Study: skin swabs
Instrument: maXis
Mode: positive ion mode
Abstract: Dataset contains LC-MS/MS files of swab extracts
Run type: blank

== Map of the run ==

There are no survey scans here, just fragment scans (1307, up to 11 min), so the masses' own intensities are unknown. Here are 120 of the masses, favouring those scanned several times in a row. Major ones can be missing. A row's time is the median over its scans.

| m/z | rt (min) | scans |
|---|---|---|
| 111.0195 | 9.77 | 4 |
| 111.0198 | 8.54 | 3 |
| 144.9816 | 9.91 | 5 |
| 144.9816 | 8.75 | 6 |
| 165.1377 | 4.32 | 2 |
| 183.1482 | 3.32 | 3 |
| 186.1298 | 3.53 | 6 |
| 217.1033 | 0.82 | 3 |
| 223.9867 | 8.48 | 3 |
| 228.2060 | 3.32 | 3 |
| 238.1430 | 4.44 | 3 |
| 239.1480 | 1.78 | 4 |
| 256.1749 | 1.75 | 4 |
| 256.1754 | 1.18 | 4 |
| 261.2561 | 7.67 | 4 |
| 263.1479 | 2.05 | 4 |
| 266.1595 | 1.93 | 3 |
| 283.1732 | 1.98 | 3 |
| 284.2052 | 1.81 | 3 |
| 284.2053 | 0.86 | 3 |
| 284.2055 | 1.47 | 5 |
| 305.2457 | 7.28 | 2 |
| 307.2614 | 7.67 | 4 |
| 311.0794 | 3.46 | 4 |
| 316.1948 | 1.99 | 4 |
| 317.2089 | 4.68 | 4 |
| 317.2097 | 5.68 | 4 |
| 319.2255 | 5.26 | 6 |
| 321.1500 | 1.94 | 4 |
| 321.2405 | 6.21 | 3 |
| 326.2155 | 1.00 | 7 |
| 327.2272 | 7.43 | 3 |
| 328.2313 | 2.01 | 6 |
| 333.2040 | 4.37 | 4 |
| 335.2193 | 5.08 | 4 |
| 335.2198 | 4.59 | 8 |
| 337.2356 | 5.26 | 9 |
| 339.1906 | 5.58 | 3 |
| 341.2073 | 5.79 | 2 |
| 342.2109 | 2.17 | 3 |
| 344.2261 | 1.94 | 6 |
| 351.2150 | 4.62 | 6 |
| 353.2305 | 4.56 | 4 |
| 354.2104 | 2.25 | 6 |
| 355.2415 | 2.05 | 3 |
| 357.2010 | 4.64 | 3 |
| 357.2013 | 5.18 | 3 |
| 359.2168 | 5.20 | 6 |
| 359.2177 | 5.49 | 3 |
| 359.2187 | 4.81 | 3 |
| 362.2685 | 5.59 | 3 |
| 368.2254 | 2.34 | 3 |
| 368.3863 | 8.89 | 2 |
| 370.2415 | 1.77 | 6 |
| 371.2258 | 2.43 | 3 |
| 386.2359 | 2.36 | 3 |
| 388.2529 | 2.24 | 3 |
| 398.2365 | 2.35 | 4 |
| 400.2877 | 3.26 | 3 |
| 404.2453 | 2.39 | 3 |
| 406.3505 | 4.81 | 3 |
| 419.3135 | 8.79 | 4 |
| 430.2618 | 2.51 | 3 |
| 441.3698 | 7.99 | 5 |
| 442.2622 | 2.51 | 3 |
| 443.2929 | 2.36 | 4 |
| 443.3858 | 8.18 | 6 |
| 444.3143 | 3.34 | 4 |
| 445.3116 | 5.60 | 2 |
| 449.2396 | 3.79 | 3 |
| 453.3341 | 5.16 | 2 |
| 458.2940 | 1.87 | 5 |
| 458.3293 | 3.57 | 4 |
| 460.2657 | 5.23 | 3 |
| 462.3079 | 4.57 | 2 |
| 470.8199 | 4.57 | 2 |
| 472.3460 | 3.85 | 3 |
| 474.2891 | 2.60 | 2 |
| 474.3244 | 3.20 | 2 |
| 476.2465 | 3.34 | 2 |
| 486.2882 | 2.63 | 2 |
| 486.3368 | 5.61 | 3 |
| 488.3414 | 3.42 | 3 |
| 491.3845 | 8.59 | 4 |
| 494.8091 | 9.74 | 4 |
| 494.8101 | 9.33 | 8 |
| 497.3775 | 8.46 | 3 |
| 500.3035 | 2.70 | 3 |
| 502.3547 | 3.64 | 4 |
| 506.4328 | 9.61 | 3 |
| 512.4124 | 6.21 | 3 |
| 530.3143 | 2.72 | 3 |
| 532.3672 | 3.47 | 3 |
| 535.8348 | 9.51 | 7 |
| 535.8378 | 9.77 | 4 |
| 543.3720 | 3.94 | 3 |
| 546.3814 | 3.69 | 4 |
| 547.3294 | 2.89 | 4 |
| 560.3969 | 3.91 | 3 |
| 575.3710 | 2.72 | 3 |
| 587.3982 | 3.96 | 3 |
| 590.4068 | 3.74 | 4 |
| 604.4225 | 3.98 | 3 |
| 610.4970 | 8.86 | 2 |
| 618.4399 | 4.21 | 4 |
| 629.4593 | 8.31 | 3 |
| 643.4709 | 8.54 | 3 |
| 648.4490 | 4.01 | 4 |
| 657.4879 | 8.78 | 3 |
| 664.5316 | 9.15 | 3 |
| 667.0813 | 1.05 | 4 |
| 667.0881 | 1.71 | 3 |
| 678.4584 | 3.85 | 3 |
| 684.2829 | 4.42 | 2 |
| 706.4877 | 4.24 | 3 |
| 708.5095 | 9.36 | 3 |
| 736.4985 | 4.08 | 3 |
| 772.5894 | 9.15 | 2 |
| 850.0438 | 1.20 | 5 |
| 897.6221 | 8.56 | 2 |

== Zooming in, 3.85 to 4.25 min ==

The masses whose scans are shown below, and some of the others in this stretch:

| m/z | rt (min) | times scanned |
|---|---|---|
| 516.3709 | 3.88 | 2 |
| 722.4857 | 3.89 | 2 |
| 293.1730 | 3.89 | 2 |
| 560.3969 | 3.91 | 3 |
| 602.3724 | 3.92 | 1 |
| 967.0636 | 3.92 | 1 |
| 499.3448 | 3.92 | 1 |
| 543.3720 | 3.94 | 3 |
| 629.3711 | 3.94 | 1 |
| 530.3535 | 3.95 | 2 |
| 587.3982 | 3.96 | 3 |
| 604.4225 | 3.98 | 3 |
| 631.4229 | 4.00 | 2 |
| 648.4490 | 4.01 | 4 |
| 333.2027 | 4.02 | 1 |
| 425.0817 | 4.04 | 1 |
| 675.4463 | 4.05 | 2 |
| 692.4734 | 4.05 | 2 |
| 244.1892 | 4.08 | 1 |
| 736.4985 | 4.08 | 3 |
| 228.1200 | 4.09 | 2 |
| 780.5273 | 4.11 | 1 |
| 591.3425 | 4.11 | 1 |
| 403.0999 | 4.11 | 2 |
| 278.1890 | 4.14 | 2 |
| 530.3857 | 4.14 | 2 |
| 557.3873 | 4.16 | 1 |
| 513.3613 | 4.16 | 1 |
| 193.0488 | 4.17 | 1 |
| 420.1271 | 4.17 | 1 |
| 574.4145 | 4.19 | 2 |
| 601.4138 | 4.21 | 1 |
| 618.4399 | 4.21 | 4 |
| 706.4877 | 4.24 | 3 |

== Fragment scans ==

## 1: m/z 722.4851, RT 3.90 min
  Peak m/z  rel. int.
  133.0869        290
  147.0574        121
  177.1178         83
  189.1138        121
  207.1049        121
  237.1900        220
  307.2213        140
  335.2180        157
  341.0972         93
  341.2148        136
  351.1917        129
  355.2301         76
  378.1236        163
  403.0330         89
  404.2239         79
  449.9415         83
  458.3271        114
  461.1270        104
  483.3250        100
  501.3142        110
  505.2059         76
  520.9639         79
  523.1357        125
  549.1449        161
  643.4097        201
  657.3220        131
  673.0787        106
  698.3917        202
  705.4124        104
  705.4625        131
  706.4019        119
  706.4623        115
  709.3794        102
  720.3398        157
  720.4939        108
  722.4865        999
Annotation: Neutral losses: NH3 to 705.4625.

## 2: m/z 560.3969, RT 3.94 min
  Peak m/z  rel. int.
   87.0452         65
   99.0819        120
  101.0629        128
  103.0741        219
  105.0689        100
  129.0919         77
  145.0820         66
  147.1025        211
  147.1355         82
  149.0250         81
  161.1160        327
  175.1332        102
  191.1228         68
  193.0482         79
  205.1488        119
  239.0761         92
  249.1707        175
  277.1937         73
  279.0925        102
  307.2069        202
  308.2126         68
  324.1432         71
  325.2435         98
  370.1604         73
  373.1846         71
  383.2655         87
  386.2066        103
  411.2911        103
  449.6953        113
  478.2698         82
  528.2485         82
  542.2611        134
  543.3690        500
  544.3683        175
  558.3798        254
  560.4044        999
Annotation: Neutral losses: NH3 to 543.3690. By mass alone: 99.0819 C6H11O+, 87.0452 C4H7O2+.

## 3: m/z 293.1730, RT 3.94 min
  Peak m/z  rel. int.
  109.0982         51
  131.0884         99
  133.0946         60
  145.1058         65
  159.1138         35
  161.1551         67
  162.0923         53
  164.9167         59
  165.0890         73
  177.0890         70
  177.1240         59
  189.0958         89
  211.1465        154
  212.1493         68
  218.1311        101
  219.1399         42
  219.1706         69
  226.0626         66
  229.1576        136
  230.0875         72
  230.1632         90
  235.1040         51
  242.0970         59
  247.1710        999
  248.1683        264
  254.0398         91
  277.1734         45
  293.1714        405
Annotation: Best ion formula, uncertain: C17H25O4+. Confidence 0.58.
Fragment ions: 293.1714: C17H25O4+ precursor; 247.1710: C16H23O2+ (loss of CH2O2); 229.1576: C16H21O+ (loss of CH2O2 + H2O); 219.1399: C14H19O2+ (loss of C3H6O2); 211.1465: C16H19+; 177.0890: C11H13O2+; 165.0890: C10H13O2+; 161.1551: C9H21O2+

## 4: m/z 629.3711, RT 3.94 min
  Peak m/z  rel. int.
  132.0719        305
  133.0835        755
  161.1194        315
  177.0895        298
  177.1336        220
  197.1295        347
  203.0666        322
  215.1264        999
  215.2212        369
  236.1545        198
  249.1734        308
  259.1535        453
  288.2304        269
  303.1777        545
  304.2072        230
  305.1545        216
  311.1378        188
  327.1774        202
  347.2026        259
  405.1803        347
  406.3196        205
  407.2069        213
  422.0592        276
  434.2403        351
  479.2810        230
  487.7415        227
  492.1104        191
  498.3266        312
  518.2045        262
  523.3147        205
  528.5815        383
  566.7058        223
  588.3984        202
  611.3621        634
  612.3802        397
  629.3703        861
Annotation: Best ion formula, uncertain: C29H57O14+. Another ion of the same compound would help confirm this. Some main peaks are unassigned, so the spectrum may be mixed.

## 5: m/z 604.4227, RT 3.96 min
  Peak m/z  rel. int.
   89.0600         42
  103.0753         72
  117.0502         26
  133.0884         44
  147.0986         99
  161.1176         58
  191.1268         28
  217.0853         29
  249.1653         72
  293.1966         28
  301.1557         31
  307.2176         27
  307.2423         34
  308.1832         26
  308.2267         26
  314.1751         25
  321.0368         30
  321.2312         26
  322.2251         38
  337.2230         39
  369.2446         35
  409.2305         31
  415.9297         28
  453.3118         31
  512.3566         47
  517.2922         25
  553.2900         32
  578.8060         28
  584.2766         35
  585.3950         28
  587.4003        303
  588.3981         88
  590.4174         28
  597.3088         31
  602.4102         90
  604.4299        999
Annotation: Neutral losses: NH3 to 587.4003. By mass alone: 89.0600 C4H9O2+.

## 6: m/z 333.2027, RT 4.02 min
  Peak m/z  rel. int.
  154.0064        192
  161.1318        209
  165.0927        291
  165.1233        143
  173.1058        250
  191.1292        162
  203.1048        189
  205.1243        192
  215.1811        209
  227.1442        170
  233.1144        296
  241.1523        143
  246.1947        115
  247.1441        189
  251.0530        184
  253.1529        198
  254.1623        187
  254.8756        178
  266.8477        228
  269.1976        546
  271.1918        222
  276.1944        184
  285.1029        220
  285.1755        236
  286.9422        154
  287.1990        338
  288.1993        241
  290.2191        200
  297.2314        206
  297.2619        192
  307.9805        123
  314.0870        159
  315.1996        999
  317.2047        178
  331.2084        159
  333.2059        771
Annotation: Best ion formula, uncertain: C20H29O4+. This scan alone may not settle the call. Some main peaks are unassigned, so the spectrum may be mixed.

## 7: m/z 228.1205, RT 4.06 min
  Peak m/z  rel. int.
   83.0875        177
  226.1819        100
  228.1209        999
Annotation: Ion formula C9H19NNaO4+; adduct and structure open. Another ion of the same compound would help confirm this.

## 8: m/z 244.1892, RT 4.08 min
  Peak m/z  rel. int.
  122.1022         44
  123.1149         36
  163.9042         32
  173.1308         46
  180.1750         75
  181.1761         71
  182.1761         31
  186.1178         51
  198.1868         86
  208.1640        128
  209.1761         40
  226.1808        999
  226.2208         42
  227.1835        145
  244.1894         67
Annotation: Ion C13H26NO3+, likely [M+H]+ of C13H25NO3; structure open. Confidence 0.95.
Fragment ions: 244.1894: C13H26NO3+ precursor; 226.1808: C13H24NO2+ (loss of H2O); 198.1868: C12H24NO+ (loss of CH2O2); 180.1750: C12H22N+ (loss of CH2O2 + H2O); 173.1308: C13H17+

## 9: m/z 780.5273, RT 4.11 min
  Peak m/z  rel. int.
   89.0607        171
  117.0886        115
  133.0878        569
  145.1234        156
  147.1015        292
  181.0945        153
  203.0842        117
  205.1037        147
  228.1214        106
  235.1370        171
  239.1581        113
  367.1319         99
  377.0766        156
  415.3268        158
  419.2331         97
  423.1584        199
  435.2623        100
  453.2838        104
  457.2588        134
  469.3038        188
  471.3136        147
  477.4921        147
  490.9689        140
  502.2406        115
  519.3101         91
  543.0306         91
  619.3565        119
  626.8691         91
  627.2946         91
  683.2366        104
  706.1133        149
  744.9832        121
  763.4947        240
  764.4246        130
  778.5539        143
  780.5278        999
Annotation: Neutral losses: NH3 to 763.4947. By mass alone: 89.0607 C4H9O2+. Possible markers: 89.0607 (polyethylene glycol unit).

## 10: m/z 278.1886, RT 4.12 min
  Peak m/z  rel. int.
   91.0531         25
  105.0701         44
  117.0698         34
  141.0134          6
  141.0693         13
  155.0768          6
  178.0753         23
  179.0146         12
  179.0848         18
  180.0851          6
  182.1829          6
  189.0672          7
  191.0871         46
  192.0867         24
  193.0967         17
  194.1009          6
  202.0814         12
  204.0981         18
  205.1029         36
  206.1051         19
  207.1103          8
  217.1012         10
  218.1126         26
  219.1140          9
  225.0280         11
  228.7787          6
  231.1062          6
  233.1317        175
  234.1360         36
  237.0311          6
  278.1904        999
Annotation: Ion formula C20H24N+; adduct and structure open. Confidence 1.00.
Fragment ions: 278.1904: C20H24N+ precursor; 233.1317: C18H17+ (loss of C2H7N); 205.1029: C16H13+ (loss of C4H11N); 191.0871: C15H11+ (loss of C5H13N); 179.0848: C14H11+ (loss of C6H13N); 141.0693: C11H9+; 117.0698: C9H9+; 105.0701: C8H9+; 91.0531: C7H7+

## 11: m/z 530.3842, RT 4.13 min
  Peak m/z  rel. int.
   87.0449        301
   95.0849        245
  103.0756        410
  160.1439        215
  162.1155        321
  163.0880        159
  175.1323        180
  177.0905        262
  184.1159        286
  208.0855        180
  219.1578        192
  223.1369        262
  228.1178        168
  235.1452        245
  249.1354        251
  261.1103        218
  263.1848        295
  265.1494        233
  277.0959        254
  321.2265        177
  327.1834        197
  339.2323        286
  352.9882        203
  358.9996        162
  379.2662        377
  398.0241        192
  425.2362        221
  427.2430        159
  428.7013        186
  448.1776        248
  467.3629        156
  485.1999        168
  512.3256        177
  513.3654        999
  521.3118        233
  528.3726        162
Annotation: Best ion formula, uncertain: C32H52NO5+.

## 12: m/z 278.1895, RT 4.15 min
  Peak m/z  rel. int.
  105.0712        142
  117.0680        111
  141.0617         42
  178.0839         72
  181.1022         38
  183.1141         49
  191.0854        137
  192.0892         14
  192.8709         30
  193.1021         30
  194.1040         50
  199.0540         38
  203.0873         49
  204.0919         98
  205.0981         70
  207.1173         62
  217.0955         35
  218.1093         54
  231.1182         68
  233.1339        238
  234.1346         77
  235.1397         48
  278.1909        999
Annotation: Ion formula C20H24N+; adduct and structure open. Confidence 0.99.
Fragment ions: 278.1909: C20H24N+ precursor; 233.1339: C18H17+ (loss of C2H7N); 207.1173: C16H15+ (loss of C4H9N); 193.1021: C15H13+ (loss of C5H11N); 191.0854: C15H11+ (loss of C5H13N); 181.1022: C14H13+ (loss of C6H11N); 117.0680: C9H9+; 105.0712: C8H9+

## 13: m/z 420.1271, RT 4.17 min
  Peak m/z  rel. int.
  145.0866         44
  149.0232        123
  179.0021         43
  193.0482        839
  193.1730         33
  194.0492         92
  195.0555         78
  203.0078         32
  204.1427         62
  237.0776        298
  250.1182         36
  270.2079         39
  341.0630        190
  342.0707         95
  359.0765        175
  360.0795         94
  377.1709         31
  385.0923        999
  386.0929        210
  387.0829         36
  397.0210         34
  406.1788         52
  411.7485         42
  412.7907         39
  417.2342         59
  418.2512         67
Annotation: Ion formula C20H22NO9+; adduct and structure open. Confidence 0.99. Likely class: Benzene and substituted derivatives.
Fragment ions: 385.0923: C20H17O8+ (loss of H2O + NH3); 359.0765: C18H15O8+ (loss of C2H7NO); 341.0630: C18H13O7+; 193.0482: C10H9O4+; 149.0232: C8H5O3+; 145.0866: C7H13O3+

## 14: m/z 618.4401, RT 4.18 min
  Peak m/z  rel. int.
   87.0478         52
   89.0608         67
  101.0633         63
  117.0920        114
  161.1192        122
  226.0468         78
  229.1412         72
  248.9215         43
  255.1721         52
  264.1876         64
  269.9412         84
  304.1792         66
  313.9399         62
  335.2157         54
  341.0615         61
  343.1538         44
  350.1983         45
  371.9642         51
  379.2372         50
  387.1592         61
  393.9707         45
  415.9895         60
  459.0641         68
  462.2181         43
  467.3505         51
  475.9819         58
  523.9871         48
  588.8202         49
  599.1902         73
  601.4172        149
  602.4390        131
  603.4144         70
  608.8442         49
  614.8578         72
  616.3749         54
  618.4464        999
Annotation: Neutral losses: NH3 to 601.4172. By mass alone: 89.0608 C4H9O2+. Possible markers: 89.0608 (polyethylene glycol unit).

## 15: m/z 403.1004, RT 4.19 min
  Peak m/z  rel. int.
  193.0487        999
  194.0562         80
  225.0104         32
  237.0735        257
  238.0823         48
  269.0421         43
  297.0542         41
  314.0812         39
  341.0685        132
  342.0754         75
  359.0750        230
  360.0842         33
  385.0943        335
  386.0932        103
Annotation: Ion C20H19O9+, likely [M+H]+ of C20H18O9; structure open. This scan alone may not settle the call. Confidence 0.89.
Ranked candidates for C20H18O9 [M+H]+: O=C(O)c1ccc(C(=O)OCCOC(=O)c2ccc(C(=O)OCCO)cc2)cc1: 45%; O=C(O)c1ccc(C(=O)OCCOCCOC(=O)c2ccc(C(=O)O)cc2)cc1: 3%; something else: 52%
Fragment ions: 385.0943: C20H17O8+ (loss of H2O); 359.0750: C18H15O8+ (loss of C2H4O); 341.0685: C18H13O7+ (loss of C2H6O2); 269.0421: C15H9O5+; 237.0735: C12H13O5+; 193.0487: C10H9O4+

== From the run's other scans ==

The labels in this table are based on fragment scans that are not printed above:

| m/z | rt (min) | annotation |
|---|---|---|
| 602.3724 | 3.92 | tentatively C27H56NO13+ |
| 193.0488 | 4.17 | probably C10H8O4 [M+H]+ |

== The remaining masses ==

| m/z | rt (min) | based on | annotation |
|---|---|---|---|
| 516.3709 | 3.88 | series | probably a PEG-type polymer or detergent, in a series 44.026 Da apart in neutral mass |
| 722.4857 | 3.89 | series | probably a PEG-type polymer or detergent, in a series 44.026 Da apart in neutral mass |
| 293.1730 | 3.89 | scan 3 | tentatively C17H25O4+ |
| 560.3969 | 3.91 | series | probably a PEG-type polymer or detergent, in a series 44.026 Da apart in neutral mass |
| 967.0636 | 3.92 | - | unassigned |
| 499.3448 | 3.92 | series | probably a PEG-type polymer or detergent, in a series 44.026 Da apart in neutral mass |
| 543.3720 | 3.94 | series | probably a PEG-type polymer or detergent, in a series 44.026 Da apart in neutral mass |
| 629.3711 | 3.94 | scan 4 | tentatively C29H57O14+ (the spectrum may be mixed) |
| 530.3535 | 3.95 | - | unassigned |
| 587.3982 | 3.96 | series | probably a PEG-type polymer or detergent, in a series 44.026 Da apart in neutral mass |
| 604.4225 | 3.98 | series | probably a PEG-type polymer or detergent, in a series 44.026 Da apart in neutral mass |
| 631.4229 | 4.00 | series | probably a PEG-type polymer or detergent, in a series 44.026 Da apart in neutral mass |
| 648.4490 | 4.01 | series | probably a PEG-type polymer or detergent, in a series 44.026 Da apart in neutral mass |
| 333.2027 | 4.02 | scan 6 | tentatively C20H29O4+ (the spectrum may be mixed) |
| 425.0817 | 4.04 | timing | probably [M+Na]+ of the molecule that gives 403.0999 (C20H18O9) |
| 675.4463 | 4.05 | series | probably a PEG-type polymer or detergent, in a series 44.026 Da apart in neutral mass |
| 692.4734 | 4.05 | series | probably a PEG-type polymer or detergent, in a series 44.026 Da apart in neutral mass |
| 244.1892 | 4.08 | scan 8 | probably C13H25NO3 [M+H]+ |
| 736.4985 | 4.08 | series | probably a PEG-type polymer or detergent, in a series 44.026 Da apart in neutral mass |
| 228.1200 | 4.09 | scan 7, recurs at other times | probably C9H19NNaO4+ (perhaps background, or a peak's tail) |
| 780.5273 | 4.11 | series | probably a PEG-type polymer or detergent, in a series 44.026 Da apart in neutral mass |
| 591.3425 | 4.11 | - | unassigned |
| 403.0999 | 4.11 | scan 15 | probably C20H18O9 [M+H]+ |
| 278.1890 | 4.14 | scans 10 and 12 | C20H24N+ |
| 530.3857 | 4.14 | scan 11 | tentatively C32H52NO5+, in a PEG-type series, so probably a contaminant |
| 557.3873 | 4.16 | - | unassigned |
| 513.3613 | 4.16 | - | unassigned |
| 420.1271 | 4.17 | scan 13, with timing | probably [M+NH4]+ of the molecule that gives 403.0999 (C20H18O9) |
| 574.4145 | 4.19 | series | probably a PEG-type polymer or detergent, in a series 44.026 Da apart in neutral mass |
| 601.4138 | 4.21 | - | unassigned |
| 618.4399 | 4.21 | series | probably a PEG-type polymer or detergent, in a series 44.026 Da apart in neutral mass |
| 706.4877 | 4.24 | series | probably a PEG-type polymer or detergent, in a series 44.026 Da apart in neutral mass |

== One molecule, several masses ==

- At 4.11 min, 3 masses probably come from one molecule, C20H18O9: 403.0999 [M+H]+, 425.0817 [M+Na]+ and 420.1271 [M+NH4]+.